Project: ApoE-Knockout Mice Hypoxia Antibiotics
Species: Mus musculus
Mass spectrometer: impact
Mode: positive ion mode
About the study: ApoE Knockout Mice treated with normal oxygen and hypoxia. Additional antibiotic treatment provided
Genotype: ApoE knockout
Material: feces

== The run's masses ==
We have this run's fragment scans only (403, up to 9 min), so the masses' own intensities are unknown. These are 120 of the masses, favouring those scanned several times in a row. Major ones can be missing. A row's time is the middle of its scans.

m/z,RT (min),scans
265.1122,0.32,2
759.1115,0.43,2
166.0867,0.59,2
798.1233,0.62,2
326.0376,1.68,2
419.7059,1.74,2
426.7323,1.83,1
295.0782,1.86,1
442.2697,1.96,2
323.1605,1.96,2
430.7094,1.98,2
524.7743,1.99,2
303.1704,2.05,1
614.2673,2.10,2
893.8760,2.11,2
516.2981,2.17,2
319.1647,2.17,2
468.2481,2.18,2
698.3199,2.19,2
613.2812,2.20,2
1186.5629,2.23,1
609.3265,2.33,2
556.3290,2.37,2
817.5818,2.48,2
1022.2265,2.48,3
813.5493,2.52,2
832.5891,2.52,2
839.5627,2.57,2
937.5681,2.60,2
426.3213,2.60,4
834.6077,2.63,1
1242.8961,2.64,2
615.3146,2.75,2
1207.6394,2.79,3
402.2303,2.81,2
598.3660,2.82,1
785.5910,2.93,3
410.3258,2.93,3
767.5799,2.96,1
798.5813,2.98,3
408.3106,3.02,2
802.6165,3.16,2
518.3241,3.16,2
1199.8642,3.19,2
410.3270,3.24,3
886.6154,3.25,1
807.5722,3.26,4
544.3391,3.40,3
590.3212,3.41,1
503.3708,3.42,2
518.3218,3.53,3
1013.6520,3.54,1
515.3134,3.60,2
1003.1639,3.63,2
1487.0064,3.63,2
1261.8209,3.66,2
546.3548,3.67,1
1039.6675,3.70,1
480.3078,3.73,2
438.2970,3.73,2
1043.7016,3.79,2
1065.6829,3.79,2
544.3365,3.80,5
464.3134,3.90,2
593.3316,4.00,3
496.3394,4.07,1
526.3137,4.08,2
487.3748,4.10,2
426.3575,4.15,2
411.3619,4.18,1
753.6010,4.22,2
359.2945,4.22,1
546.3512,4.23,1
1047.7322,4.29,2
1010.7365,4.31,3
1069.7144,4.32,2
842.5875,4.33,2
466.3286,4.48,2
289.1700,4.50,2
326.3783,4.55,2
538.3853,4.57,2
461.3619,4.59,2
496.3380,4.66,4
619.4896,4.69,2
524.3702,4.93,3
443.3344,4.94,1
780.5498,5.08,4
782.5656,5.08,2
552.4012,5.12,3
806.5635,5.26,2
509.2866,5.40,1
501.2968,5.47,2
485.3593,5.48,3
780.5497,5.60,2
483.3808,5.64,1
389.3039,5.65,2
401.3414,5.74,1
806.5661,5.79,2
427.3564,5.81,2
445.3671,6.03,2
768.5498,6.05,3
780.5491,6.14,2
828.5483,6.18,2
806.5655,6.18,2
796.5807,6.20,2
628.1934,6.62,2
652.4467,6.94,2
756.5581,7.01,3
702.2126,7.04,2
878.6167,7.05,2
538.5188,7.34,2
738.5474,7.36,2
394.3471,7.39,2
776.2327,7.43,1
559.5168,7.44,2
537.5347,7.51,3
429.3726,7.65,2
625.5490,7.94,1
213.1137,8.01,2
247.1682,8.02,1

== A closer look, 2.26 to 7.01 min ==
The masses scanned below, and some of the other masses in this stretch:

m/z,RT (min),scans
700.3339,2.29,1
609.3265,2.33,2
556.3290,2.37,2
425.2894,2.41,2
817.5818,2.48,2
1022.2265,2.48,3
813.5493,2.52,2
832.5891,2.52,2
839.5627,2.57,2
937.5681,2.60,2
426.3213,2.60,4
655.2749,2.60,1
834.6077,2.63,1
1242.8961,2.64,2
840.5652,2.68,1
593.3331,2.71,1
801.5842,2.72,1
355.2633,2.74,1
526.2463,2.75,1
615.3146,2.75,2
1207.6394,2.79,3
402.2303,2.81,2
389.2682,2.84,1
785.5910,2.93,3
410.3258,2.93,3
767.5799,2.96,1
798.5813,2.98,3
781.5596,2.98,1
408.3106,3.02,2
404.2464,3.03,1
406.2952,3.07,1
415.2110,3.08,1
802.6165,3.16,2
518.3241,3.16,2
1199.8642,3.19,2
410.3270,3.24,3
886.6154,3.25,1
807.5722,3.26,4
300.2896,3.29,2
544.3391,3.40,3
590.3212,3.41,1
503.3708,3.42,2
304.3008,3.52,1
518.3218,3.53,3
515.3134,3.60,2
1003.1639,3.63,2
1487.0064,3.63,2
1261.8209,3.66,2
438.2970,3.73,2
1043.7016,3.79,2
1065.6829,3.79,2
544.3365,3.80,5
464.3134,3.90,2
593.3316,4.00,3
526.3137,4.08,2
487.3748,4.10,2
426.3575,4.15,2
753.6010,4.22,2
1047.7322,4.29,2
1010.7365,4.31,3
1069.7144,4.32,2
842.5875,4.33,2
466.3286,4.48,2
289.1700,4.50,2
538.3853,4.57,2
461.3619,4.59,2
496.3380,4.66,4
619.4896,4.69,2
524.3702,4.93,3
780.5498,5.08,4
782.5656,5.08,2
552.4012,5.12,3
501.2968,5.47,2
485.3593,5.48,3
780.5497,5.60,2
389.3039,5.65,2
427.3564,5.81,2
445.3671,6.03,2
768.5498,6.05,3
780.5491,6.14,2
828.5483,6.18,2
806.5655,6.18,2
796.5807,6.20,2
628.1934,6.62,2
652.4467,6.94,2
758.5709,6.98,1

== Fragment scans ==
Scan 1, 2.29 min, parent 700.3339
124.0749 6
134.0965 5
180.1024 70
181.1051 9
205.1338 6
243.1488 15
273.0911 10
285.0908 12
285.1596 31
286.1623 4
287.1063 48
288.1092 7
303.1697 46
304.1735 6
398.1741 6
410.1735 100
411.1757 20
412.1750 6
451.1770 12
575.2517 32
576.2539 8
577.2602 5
Likely formula C35H49N5O8S ([M+H]+, ion C35H50N5O8S+). Likely class: Tetrapyrroles and derivatives.
Annotated peaks:
134.0965 = C9H12N+
180.1024 = C10H14NO2+
205.1338 = C12H17N2O+
243.1488 = C15H19N2O+
303.1697 = C17H23N2O3+
575.2517 = C28H39N4O7S+ loss of C7H11NO
Structure candidates for C35H49N5O8S [M+H]+, most likely first:
0.06 CCC1=C(C)C(Cc2[nH]c(Cc3[nH]c(CC4NC(=O)C(C)=C4CC)c(C)c3CCC(=O)O)c(CCC(=O)NCCS(=O)(=O)O)c2C)NC1=O (in silico)
0.05 CCC1=C(C)C(Cc2[nH]c(Cc3[nH]c(CC4NC(=O)C(C)=C4CC)c(C)c3CCC(=O)NCCS(=O)(=O)O)c(CCC(=O)O)c2C)NC1=O (in silico)
0.89 something else

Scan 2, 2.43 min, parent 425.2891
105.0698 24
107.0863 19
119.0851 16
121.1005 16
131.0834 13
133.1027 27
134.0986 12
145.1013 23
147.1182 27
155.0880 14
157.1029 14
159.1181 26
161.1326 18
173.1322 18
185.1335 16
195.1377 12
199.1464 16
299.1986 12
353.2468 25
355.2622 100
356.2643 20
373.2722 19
Level 3: related to the [M+H]+ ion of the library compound, CC(CCC(=O)O)C1CCC2C3C(O)CC4CC(=O)CCC4(C)C3CCC12C, with +H2O2 (+34.0055 Da). (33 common, 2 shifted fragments) So [M+H]+ of C24H40O6. Probably two hydroxyls across a double bond; the site is not known. Treat the relationship as a lead only.
Annotated peaks:
105.0698 = C8H9+
107.0863 = C8H11+
119.0851 = C9H11+
121.1005 = C9H13+
145.1013 = C11H13+
159.1181 = C12H15+
161.1326 = C12H17+
173.1322 = C13H17+
185.1335 = C14H17+
195.1377 = C12H19O2+
353.2468 = C24H33O2+

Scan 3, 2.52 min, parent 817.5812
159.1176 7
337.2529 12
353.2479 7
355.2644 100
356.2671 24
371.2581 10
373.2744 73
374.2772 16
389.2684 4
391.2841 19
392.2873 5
Ion formula C48H81O10+; adduct and structure open. Likely class: Steroids and steroid derivatives.
Annotated peaks:
159.1176 = C12H15+
337.2529 = C24H33O+
353.2479 = C24H33O2+
355.2644 = C24H35O2+
371.2581 = C24H35O3+
373.2744 = C24H37O3+
389.2684 = C24H37O4+
391.2841 = C24H39O4+

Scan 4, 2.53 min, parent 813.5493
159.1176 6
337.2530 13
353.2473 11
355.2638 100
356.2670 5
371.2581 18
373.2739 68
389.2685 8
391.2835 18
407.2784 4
Tentative composition C48H77O10+. This scan alone may not settle the call.
Annotated peaks:
159.1176 = C12H15+
337.2530 = C24H33O+
353.2473 = C24H33O2+
355.2638 = C24H35O2+
371.2581 = C24H35O3+
373.2739 = C24H37O3+
389.2685 = C24H37O4+
391.2835 = C24H39O4+
407.2784 = C24H39O5+
Structure candidates for C24H38O5 [2M+H]+, most likely first:
0.10 CC(CCC(=O)O)C1CCC2C3C(O)C(=O)C4CC(O)CCC4(C)C3CCC12C
0.90 something else

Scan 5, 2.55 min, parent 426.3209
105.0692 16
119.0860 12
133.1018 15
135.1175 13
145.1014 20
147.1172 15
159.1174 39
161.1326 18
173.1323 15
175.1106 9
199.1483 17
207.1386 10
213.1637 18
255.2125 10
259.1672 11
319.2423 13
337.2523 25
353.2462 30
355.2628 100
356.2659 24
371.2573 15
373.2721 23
Ion formula C24H44NO5+; adduct and structure open. Likely class: Steroids and steroid derivatives.
Annotated peaks:
105.0692 = C8H9+
119.0860 = C9H11+
133.1018 = C10H13+
135.1175 = C10H15+
145.1014 = C11H13+
147.1172 = C11H15+
159.1174 = C12H15+
161.1326 = C12H17+
173.1323 = C13H17+
199.1483 = C15H19+
207.1386 = C13H19O2+
213.1637 = C16H21+
337.2523 = C24H33O+
355.2628 = C24H35O2+
373.2721 = C24H37O3+ loss of 2 H2O + NH3

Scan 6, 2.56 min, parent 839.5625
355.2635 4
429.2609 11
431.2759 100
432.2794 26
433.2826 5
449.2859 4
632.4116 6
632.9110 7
Ion formula C48H80NaO10+; adduct and structure open. Likely class: Steroids and steroid derivatives.

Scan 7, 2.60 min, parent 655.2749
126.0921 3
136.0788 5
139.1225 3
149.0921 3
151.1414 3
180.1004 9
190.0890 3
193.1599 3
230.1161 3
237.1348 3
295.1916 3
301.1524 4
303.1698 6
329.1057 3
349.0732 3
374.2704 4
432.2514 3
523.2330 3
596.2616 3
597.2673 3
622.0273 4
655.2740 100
Tentative composition C36H39N4O8+. This scan alone may not settle the call.
Annotated peaks:
126.0921 = C7H12NO+
139.1225 = C8H15N2+
149.0921 = C5H13N2O3+
193.1599 = C13H21O+
303.1698 = C17H23N2O3+
655.2740 = C36H39N4O8+ (precursor)

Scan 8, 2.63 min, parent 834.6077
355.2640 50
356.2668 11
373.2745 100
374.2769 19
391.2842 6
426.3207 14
Ion formula C48H84NO10+; adduct and structure open. Likely class: Steroids and steroid derivatives.
Annotated peaks:
355.2640 = C24H35O2+
373.2745 = C24H37O3+
391.2842 = C24H39O4+
426.3207 = C24H44NO5+

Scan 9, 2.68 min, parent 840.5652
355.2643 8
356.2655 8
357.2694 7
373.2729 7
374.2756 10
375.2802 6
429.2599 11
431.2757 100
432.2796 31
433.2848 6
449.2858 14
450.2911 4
Ion formula C48H80NaO10+; adduct and structure open. What was isolated is the M+1 isotope of that ion.

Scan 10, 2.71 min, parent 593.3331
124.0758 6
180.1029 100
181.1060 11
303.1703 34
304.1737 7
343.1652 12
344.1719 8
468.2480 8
[M+H]+ of C33H44N4O6; best candidate, uncertain: Urobilinogen, CCC1=C(C)C(Cc2[nH]c(Cc3[nH]c(CC4NC(=O)C(C)=C4CC)c(C)c3CCC(=O)O)c(CCC(=O)O)c2C)NC1=O.
Annotated peaks:
124.0758 = C7H10NO+
180.1029 = C10H14NO2+
303.1703 = C17H23N2O3+
343.1652 = C19H23N2O4+
468.2480 = C26H34N3O5+ loss of C7H11NO
Structure candidates for C33H44N4O6 [M+H]+, most likely first:
0.69 Urobilinogen, CCC1=C(C)C(Cc2[nH]c(Cc3[nH]c(CC4NC(=O)C(C)=C4CC)c(C)c3CCC(=O)O)c(CCC(=O)O)c2C)NC1=O
0.06 CCC1=C(C)C(Cc2[nH]c(Cc3[nH]c(CC4NC(=O)C(CC)=C4C)c(C)c3CCC(=O)O)c(CCC(=O)O)c2C)NC1=O
0.25 something else

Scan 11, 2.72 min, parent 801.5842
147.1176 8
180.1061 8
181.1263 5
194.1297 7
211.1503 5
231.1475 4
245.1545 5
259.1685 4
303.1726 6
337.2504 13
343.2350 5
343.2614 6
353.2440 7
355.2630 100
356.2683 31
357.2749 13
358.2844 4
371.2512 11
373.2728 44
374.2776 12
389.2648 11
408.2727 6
Tentative composition C48H81O9+.
Annotated peaks:
147.1176 = C11H15+
245.1545 = C16H21O2+
259.1685 = C17H23O2+
343.2614 = C23H35O2+
355.2630 = C24H35O2+
373.2728 = C24H37O3+
Structure candidates for C48H80O9 [M+H]+, most likely first:
0.23 CC(CCC(=O)O)C1CCC(C)C2C(O)CC3CC(OC(=O)CCC(C)C4CCC5C6C(O)CC7CC(O)CCC7(C)C6CC(O)C45C)CCC3(C)C2CC(O)C1
0.77 something else

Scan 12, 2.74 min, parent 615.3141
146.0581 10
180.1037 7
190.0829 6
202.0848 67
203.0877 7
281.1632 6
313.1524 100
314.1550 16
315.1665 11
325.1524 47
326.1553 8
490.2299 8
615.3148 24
Appears at about the same time as scan 10, and together they fit one molecule, C33H44N4O6, as [M+H]+ there and [M+Na]+ here. [M+Na]+ of C33H44N4O6, probably Urobilinogen, CCC1=C(C)C(Cc2[nH]c(Cc3[nH]c(CC4NC(=O)C(C)=C4CC)c(C)c3CCC(=O)O)c(CCC(=O)O)c2C)NC1=O.
Annotated peaks:
146.0581 = C7H9NNaO+
202.0848 = C10H13NNaO2+
490.2299 = C26H33N3NaO5+ loss of C7H11NO
615.3148 = C33H44N4NaO6+ (precursor)
Structure candidates for C33H44N4O6 [M+Na]+, most likely first:
0.72 Urobilinogen, CCC1=C(C)C(Cc2[nH]c(Cc3[nH]c(CC4NC(=O)C(C)=C4CC)c(C)c3CCC(=O)O)c(CCC(=O)O)c2C)NC1=O
0.08 CCC1=C(C)C(Cc2[nH]c(Cc3[nH]c(CC4NC(=O)C(CC)=C4C)c(C)c3CCC(=O)O)c(CCC(=O)O)c2C)NC1=O
0.20 something else

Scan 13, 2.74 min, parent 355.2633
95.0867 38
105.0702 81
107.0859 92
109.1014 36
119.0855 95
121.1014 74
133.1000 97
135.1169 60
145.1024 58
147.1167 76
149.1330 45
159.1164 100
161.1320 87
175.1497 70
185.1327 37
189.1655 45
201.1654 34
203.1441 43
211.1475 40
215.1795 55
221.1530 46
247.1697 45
Ion formula C24H35O2+; adduct and structure open. Likely class: Steroids and steroid derivatives. May be an in-source fragment.
Annotated peaks:
95.0867 = C7H11+
105.0702 = C8H9+
107.0859 = C8H11+
109.1014 = C8H13+
119.0855 = C9H11+
121.1014 = C9H13+
135.1169 = C10H15+
145.1024 = C11H13+
147.1167 = C11H15+
149.1330 = C11H17+
159.1164 = C12H15+ loss of C12H20O2
161.1320 = C12H17+ loss of C12H18O2
175.1497 = C13H19+ loss of C11H16O2
185.1327 = C14H17+ loss of C10H18O2
201.1654 = C15H21+ loss of C9H14O2
203.1441 = C14H19O+ loss of C10H16O
211.1475 = C16H19+ loss of C8H16O2
215.1795 = C16H23+ loss of C8H12O2
221.1530 = C14H21O2+ loss of C10H14
247.1697 = C16H23O2+ loss of C8H12

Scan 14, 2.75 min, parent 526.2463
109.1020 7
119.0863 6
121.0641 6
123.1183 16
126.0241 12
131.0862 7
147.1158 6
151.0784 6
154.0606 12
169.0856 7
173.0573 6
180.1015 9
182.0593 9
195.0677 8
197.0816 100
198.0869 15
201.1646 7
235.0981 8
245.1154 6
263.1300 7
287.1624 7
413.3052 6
Small ions: 131.0862 C10H11+, 119.0863 C9H11+, 109.1020 C8H13+. No confident formula. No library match.

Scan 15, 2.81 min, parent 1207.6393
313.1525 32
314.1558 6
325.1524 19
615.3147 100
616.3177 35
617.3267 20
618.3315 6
Appears at about the same time as scan 12, and together they fit one molecule, C33H44N4O6, as [M+Na]+ there and [2M+Na]+ here. That would make the ion C66H88N8NaO12+.

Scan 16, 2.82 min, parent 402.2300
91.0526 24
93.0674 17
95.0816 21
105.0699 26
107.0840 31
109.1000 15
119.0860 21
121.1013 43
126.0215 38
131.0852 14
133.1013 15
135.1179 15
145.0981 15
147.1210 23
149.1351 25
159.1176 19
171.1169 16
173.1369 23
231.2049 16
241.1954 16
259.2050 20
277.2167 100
Tentatively the lipid FA 18:3;O amide of taurine (C20H35NO5S, [M+H]+).
Annotated peaks:
105.0699 = C8H9+
119.0860 = C9H11+
121.1013 = C9H13+
126.0215 = C2H8NO3S+
131.0852 = C10H11+
133.1013 = C10H13+
135.1179 = C10H15+
147.1210 = C8H19S+
159.1176 = C12H15+
171.1169 = C13H15+
173.1369 = C10H21S+
241.1954 = C18H25+
259.2050 = C18H27O+
277.2167 = C18H29O2+ loss of C2H7NO3S

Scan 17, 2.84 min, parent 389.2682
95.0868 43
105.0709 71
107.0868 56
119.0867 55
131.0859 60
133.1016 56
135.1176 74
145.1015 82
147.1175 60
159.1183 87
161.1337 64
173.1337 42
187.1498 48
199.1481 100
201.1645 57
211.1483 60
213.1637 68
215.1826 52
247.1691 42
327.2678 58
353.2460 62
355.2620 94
Ion formula C24H37O4+; adduct and structure open. Likely class: Steroids and steroid derivatives.
Annotated peaks:
105.0709 = C8H9+
119.0867 = C9H11+
131.0859 = C10H11+
133.1016 = C10H13+
135.1176 = C10H15+
145.1015 = C11H13+
147.1175 = C11H15+
161.1337 = C12H17+
173.1337 = C13H17+
199.1481 = C15H19+ loss of C9H18O4
201.1645 = C15H21+ loss of C9H16O4
211.1483 = C16H19+ loss of C8H18O4
213.1637 = C16H21+ loss of C8H16O4
247.1691 = C16H23O2+ loss of C8H14O2
327.2678 = C23H35O+ loss of CH2O3
353.2460 = C24H33O2+ loss of 2 H2O

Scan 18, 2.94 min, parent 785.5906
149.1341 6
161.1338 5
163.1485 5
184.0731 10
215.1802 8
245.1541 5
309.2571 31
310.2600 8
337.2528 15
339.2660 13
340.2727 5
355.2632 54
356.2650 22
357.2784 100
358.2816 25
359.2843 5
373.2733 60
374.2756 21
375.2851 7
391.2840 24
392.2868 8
Tentative composition C48H81O8+.
Annotated peaks:
161.1338 = C12H17+
163.1485 = C12H19+
215.1802 = C16H23+
245.1541 = C16H21O2+
309.2571 = C23H33+
337.2528 = C24H33O+
355.2632 = C24H35O2+
357.2784 = C24H37O2+
373.2733 = C24H37O3+
391.2840 = C24H39O4+

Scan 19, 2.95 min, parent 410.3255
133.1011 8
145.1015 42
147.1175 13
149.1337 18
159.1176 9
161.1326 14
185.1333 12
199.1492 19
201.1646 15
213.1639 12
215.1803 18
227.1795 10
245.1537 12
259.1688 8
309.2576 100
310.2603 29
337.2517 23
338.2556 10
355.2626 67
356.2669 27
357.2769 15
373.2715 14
Tentatively Deoxycholic acid, CC(CCC(=O)O)C1CCC2C3CCC4CC(O)CCC4(C)C3CC(O)C12C or a related isomer (C24H40O4, [M+NH4]+). Likely class: Steroids and steroid derivatives.
Annotated peaks:
133.1011 = C10H13+
145.1015 = C11H13+
147.1175 = C11H15+
149.1337 = C11H17+
159.1176 = C12H15+
161.1326 = C12H17+
185.1333 = C14H17+
199.1492 = C15H19+
201.1646 = C15H21+
213.1639 = C16H21+
215.1803 = C16H23+
309.2576 = C23H33+
Structure candidates for C24H40O4 [M+NH4]+, most likely first:
0.06 Deoxycholic acid, CC(CCC(=O)O)C1CCC2C3CCC4CC(O)CCC4(C)C3CC(O)C12C
0.05 CC(CCC(=O)O)C1CCC2C3CCC4CC(O)CCC4(C)C3C(O)CC12C
0.04 11beta,12beta-Dihydroxy-5beta-cholan-24-oic Acid, CC(CCC(=O)O)C1CCC2C3CCC4CCCCC4(C)C3C(O)C(O)C12C
0.04 3-keto Petromyzonol, CC(CCCO)C1CCC2C3C(O)CC4CC(=O)CCC4(C)C3CC(O)C12C
0.03 CC(CCC(=O)O)C1CC(O)C2C3CCC4CC(O)CCC4(C)C3CCC12C
0.78 something else

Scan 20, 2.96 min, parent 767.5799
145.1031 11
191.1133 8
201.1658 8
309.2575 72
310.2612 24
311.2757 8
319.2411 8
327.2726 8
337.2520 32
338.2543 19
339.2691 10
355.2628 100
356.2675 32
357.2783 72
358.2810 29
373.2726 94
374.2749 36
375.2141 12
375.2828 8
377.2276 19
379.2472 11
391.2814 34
Tentatively CC(CCC(=O)OC1CCC2(C)C(C1)CC(O)C1C2CCC2(C)C(C(C)CCC(=O)O)CCC12)C1CCC2C3C(O)CC4CC(O)CCC4(C)C3CCC12C or a related isomer (C48H78O7, [M+H]+).
Annotated peaks:
309.2575 = C23H33+
311.2757 = C23H35+
319.2411 = C24H31+
337.2520 = C24H33O+
339.2691 = C24H35O+
355.2628 = C24H35O2+
357.2783 = C24H37O2+
373.2726 = C24H37O3+
377.2276 = C29H29+
379.2472 = C22H35O5+
Structure candidates for C48H78O7 [M+H]+, most likely first:
0.10 CC(CCC(=O)OC1CCC2(C)C(CCC3C2CC(O)C2(C)C(C(C)CCC(=O)O)CCC32)C1)C1CCC2C3CCC4CC(O)CCC4(C)C3CC(O)C12C
0.10 CC(CCC(=O)OC1CCC2(C)C(C1)CC(O)C1C2CCC2(C)C(C(C)CCC(=O)O)CCC12)C1CCC2C3C(O)CC4CC(O)CCC4(C)C3CCC12C
0.04 CC(CCC(=O)O)C1CCC2C3C(O)CC4CC(OC(=O)CCC(C)C5CCC6C7CCC8CC(O)CCC8(C)C7CC(O)C56C)CCC4(C)C3CCC12C
0.03 CC(CCC(=O)OC1CCC2(C)C(CCC3C2CC(O)C2(C)C(C(C)CCC(=O)O)CCC32)C1)C1CCC2C3C(O)CC4CC(O)CCC4(C)C3CCC12C
0.73 something else

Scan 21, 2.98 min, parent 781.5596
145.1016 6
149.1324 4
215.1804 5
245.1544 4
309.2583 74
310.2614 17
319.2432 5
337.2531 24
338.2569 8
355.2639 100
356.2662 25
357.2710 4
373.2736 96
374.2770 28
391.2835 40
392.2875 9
Ion formula C48H77O8+; adduct and structure open. Likely class: Steroids and steroid derivatives.
Annotated peaks:
145.1016 = C11H13+
149.1324 = C11H17+
215.1804 = C16H23+
245.1544 = C16H21O2+
309.2583 = C23H33+
319.2432 = C24H31+
337.2531 = C24H33O+
355.2639 = C24H35O2+
373.2736 = C24H37O3+
391.2835 = C24H39O4+

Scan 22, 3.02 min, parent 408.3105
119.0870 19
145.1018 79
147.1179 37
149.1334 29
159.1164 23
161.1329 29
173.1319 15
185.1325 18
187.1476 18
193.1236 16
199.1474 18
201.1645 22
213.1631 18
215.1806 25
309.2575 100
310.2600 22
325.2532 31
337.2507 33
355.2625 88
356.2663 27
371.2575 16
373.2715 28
[M+NH4]+ of C24H38O4; best candidate, uncertain: 12-Ketolithocholic acid, CC(CCC(=O)O)C1CCC2C3CCC4CC(O)CCC4(C)C3CC(=O)C12C.
Annotated peaks:
145.1018 = C11H13+
147.1179 = C11H15+
149.1334 = C11H17+
159.1164 = C12H15+
161.1329 = C12H17+
173.1319 = C13H17+
185.1325 = C14H17+
187.1476 = C14H19+
193.1236 = C12H17O2+
199.1474 = C15H19+
201.1645 = C15H21+
213.1631 = C16H21+
215.1806 = C16H23+ loss of C8H19NO4
309.2575 = C23H33+
325.2532 = C23H33O+
355.2625 = C24H35O2+ loss of 2 H2O + NH3
Structure candidates for C24H38O4 [M+NH4]+, most likely first:
0.55 12-Ketolithocholic acid, CC(CCC(=O)O)C1CCC2C3CCC4CC(O)CCC4(C)C3CC(=O)C12C
0.07 7beta-Hydroxy-12-oxo-5beta-cholan-24-oic Acid, CC(CCC(=O)O)C1CCC2C3C(O)CC4CCCCC4(C)C3CC(=O)C12C
0.06 3a,7k-chenodeoxy-cholic-acid, CC(CCC(=O)O)C1CCC2C3C(=O)CC4CC(O)CCC4(C)C3CCC12C
0.32 something else

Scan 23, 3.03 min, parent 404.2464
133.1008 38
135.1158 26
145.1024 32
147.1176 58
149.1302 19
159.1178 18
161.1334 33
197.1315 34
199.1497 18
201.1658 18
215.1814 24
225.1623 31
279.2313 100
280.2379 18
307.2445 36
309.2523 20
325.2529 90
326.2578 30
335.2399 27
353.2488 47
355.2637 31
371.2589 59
Ion formula C20H38NO5S+; adduct and structure open. This scan alone may not settle the call.

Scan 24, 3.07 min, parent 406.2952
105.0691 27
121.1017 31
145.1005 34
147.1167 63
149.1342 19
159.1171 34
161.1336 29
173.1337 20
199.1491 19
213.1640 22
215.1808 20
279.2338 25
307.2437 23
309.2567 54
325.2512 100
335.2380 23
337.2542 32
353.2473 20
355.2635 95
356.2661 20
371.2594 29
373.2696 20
Likely formula C24H36O4 ([M+NH4]+, ion C24H40NO4+). Likely class: Steroids and steroid derivatives.
Annotated peaks:
105.0691 = C8H9+
121.1017 = C9H13+
145.1005 = C11H13+
147.1167 = C11H15+
159.1171 = C12H15+
161.1336 = C12H17+
173.1337 = C13H17+
199.1491 = C15H19+
213.1640 = C16H21+ loss of C8H19NO4
215.1808 = C16H23+ loss of C8H17NO4
279.2338 = C18H31O2+ loss of C6H9NO2
307.2437 = C23H31+
309.2567 = C23H33+
325.2512 = C23H33O+
335.2380 = C24H31O+
353.2473 = C24H33O2+ loss of 2 H2O + NH3
371.2594 = C24H35O3+ loss of H2O + NH3
Structure candidates, most likely first:
0.49 3,12-Diketocholanic acid, CC(CCC(=O)O)C1CCC2C3CCC4CC(=O)CCC4(C)C3CC(=O)C12C as [M+NH4]+
0.04 CC(CCC(N)=O)C1CCC2C3C(O)CC4CC(O)CCC4(C)C3CC(=O)C12C as [M+H]+
0.03 7,12-Dioxo-5beta-cholan-24-oic acid, CC(CCC(=O)O)C1CCC2C3C(=O)CC4CCCCC4(C)C3CC(=O)C12C as [M+NH4]+
0.44 something else

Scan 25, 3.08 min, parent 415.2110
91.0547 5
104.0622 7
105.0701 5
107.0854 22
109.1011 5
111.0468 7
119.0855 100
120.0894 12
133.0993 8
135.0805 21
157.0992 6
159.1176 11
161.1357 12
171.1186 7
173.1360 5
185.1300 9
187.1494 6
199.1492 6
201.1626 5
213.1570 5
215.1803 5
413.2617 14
Ion formula C24H31O6+; adduct and structure open. This scan alone may not settle the call.
Annotated peaks:
91.0547 = C7H7+
105.0701 = C8H9+
107.0854 = C8H11+
109.1011 = C8H13+
119.0855 = C9H11+
135.0805 = C9H11O+
159.1176 = C12H15+
187.1494 = C14H19+
199.1492 = C15H19+
215.1803 = C16H23+

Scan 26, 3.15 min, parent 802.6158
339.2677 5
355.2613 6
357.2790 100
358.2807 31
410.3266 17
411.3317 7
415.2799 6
[2M+NH4]+ of C24H40O4; probably Deoxycholic acid, CC(CCC(=O)O)C1CCC2C3CCC4CC(O)CCC4(C)C3CC(O)C12C or a near isomer. Another ion of the same compound would help confirm this.
Annotated peaks:
339.2677 = C24H35O+
357.2790 = C24H37O2+
410.3266 = C24H44NO4+

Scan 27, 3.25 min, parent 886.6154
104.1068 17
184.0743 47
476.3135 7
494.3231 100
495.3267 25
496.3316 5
Tentative composition C48H89NO11P+. This scan alone may not settle the call.
Annotated peaks:
104.1068 = C5H14NO+
184.0743 = C5H15NO4P+
494.3231 = C24H49NO7P+

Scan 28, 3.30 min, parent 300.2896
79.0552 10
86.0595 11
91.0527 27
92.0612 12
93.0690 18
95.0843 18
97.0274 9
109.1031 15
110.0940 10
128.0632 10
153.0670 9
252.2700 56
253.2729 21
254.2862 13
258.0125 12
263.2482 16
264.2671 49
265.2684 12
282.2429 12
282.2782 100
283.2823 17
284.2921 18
Tentatively the lipid SPB 18:1;O2 (C18H37NO2, [M+H]+).

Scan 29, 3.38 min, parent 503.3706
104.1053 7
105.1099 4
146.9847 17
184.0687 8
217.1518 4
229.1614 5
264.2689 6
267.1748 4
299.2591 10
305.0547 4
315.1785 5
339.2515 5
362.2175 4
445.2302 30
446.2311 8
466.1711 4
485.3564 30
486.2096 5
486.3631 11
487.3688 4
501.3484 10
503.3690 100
No confident formula. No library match.

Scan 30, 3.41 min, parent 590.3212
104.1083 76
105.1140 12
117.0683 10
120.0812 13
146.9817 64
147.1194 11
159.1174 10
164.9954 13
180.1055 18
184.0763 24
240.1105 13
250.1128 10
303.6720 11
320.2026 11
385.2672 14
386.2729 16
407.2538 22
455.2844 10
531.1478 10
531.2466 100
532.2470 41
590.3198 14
Probably LPC 22:6, C30H50NO7P, as [M+Na]+.
Annotated peaks:
104.1083 = C5H14NO+
120.0812 = C8H10N+
146.9817 = C2H5NaO4P+
159.1174 = C12H15+
184.0763 = C12H10NO+
320.2026 = C22H26NO+
531.2466 = C27H41NaO7P+ loss of C3H9N
590.3198 = C30H50NNaO7P+ (precursor)

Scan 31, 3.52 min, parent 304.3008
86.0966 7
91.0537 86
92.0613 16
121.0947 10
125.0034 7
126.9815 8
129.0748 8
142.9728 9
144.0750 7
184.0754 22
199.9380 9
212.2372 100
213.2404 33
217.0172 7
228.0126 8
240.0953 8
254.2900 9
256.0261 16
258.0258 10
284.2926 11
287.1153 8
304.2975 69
Small ions: 91.0537 C7H7+, 86.0966 C5H12N+. Possible markers: 91.0537 (benzyl or tropylium). No confident formula. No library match.

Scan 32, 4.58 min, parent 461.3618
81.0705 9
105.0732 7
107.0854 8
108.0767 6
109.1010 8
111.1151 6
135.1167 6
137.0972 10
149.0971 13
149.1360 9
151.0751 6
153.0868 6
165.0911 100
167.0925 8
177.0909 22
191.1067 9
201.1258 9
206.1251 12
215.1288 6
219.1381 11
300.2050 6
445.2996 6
Likely formula C29H48O4 ([M+H]+, ion C29H49O4+). Likely class: Prenol lipids.
Annotated peaks:
81.0705 = C6H9+
107.0854 = C8H11+
109.1010 = C8H13+
135.1167 = C10H15+
137.0972 = C9H13O+
149.0971 = C10H13O+
151.0751 = C9H11O2+
165.0911 = C10H13O2+
177.0909 = C11H13O2+
191.1067 = C12H15O2+
215.1288 = C11H19O4+
219.1381 = C14H19O2+

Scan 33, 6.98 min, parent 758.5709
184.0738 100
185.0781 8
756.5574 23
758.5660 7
Lipid PC 34:2 (C42H80NO8P, [M+H]+); chains and positions are not fixed.
Annotated peaks:
184.0738 = C5H15NO4P+
758.5660 = C42H81NO8P+ (precursor)

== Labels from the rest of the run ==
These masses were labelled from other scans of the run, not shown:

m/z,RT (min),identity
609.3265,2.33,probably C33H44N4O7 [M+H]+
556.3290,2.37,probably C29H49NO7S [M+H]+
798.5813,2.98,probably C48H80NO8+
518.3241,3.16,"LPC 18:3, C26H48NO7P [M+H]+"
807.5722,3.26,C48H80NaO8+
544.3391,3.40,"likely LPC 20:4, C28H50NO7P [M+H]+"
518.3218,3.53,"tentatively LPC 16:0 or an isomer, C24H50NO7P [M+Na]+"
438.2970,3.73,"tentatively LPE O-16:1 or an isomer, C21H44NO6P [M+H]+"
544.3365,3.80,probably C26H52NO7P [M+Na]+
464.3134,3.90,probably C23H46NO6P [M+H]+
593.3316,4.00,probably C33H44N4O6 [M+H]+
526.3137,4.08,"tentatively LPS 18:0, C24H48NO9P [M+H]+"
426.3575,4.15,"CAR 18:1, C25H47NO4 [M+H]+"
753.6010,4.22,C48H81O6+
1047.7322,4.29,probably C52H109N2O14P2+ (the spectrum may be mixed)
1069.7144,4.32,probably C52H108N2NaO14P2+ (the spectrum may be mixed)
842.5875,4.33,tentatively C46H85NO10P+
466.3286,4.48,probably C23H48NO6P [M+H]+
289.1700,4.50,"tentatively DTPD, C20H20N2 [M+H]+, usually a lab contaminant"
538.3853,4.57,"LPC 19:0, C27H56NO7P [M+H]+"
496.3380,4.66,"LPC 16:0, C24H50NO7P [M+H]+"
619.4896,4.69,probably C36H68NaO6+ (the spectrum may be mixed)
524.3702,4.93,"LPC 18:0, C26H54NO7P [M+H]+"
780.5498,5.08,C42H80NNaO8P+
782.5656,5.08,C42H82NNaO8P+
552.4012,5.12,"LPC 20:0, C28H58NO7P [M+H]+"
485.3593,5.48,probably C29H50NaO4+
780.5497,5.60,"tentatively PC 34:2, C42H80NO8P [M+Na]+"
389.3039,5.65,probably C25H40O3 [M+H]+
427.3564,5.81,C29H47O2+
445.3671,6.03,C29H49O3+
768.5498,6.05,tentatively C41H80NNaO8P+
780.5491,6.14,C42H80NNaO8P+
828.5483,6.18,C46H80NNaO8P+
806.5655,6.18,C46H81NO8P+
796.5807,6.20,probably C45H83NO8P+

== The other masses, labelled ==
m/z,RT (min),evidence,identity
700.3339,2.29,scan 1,probably C35H49N5O8S [M+H]+
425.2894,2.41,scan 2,probably C24H40O6 [M+H]+
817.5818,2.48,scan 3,C48H81O10+
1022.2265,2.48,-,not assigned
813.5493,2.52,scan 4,tentatively C48H77O10+
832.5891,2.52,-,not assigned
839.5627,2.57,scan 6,C48H80NaO10+
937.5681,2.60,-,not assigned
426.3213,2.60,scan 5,C24H44NO5+
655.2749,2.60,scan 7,tentatively C36H39N4O8+
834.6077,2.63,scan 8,C48H84NO10+
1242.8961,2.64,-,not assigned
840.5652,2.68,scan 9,perhaps an isotope peak of C48H80NaO10+
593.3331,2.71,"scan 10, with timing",probably [M+H]+ of the molecule that gives 615.3146 (likely Urobilinogen)
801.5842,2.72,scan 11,tentatively C48H81O9+
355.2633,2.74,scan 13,C24H35O2+
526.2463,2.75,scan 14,not assigned
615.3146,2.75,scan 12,"likely Urobilinogen, C33H44N4O6 [M+Na]+"
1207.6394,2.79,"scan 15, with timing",probably [2M+Na]+ of the molecule that gives 615.3146 (likely Urobilinogen)
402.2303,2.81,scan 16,"tentatively FA 18:3;O amide of taurine, C20H35NO5S [M+H]+"
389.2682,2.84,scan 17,C24H37O4+
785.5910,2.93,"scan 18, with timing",probably [2M+H]+ of the molecule that gives 410.3258 (tentatively Deoxycholic acid or an isomer)
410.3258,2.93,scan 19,"tentatively Deoxycholic acid or an isomer, C24H40O4 [M+NH4]+"
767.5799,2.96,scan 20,"tentatively CC(CCC(=O)OC1CCC2(C)C(C1)CC(O)C1C2CCC2(C)C(C(C)CCC(=O)O)CCC12)C1CCC2C3C(O)CC4CC(O)CCC4(C)C3CCC12C or an isomer, C48H78O7 [M+H]+"
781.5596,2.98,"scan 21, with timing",probably [2M+H]+ of the molecule that gives 408.3106 (tentatively 12-Ketolithocholic acid)
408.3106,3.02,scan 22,"tentatively 12-Ketolithocholic acid, C24H38O4 [M+NH4]+"
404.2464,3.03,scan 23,probably C20H38NO5S+
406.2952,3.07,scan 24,probably C24H36O4 [M+NH4]+
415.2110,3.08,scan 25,probably C24H31O6+
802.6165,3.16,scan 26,"likely Deoxycholic acid or an isomer, C24H40O4 [2M+NH4]+"
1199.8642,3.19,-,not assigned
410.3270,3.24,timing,probably [M+NH4]+ of the molecule that gives 802.6165 (likely Deoxycholic acid or an isomer)
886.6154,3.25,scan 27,tentatively C48H89NO11P+
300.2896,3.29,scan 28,"tentatively SPB 18:1;O2, C18H37NO2 [M+H]+"
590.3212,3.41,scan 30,"likely LPC 22:6, C30H50NO7P [M+Na]+"
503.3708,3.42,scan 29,not assigned
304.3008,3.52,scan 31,not assigned
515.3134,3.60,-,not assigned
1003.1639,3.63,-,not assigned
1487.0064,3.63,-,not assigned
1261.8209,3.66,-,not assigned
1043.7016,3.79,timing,probably [2M+H]+ of the molecule that gives 544.3365 (C26H52NO7P)
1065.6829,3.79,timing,probably [2M+Na]+ of the molecule that gives 544.3365 (C26H52NO7P)
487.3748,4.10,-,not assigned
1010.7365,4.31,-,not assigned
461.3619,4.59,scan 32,probably C29H48O4 [M+H]+
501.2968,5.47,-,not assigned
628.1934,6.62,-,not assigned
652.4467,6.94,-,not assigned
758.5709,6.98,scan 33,"PC 34:2, C42H80NO8P [M+H]+"

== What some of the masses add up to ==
- At 2.75 min, 3 masses probably come from one molecule, likely Urobilinogen (C33H44N4O6): 615.3146 [M+Na]+, 593.3331 [M+H]+ and 1207.6394 [2M+Na]+.
- At 2.93 min, 2 masses probably come from one molecule, tentatively Deoxycholic acid or an isomer (C24H40O4): 410.3258 [M+NH4]+ and 785.5910 [2M+H]+.
- At 3.02 min, 2 masses probably come from one molecule, tentatively 12-Ketolithocholic acid (C24H38O4): 408.3106 [M+NH4]+ and 781.5596 [2M+H]+.
- At 3.16 min, 2 masses probably come from one molecule, likely Deoxycholic acid or an isomer (C24H40O4): 802.6165 [2M+NH4]+ and 410.3270 [M+NH4]+.
- At 3.80 min, 3 masses probably come from one molecule, C26H52NO7P: 544.3365 [M+Na]+, 1043.7016 [2M+H]+ and 1065.6829 [2M+Na]+.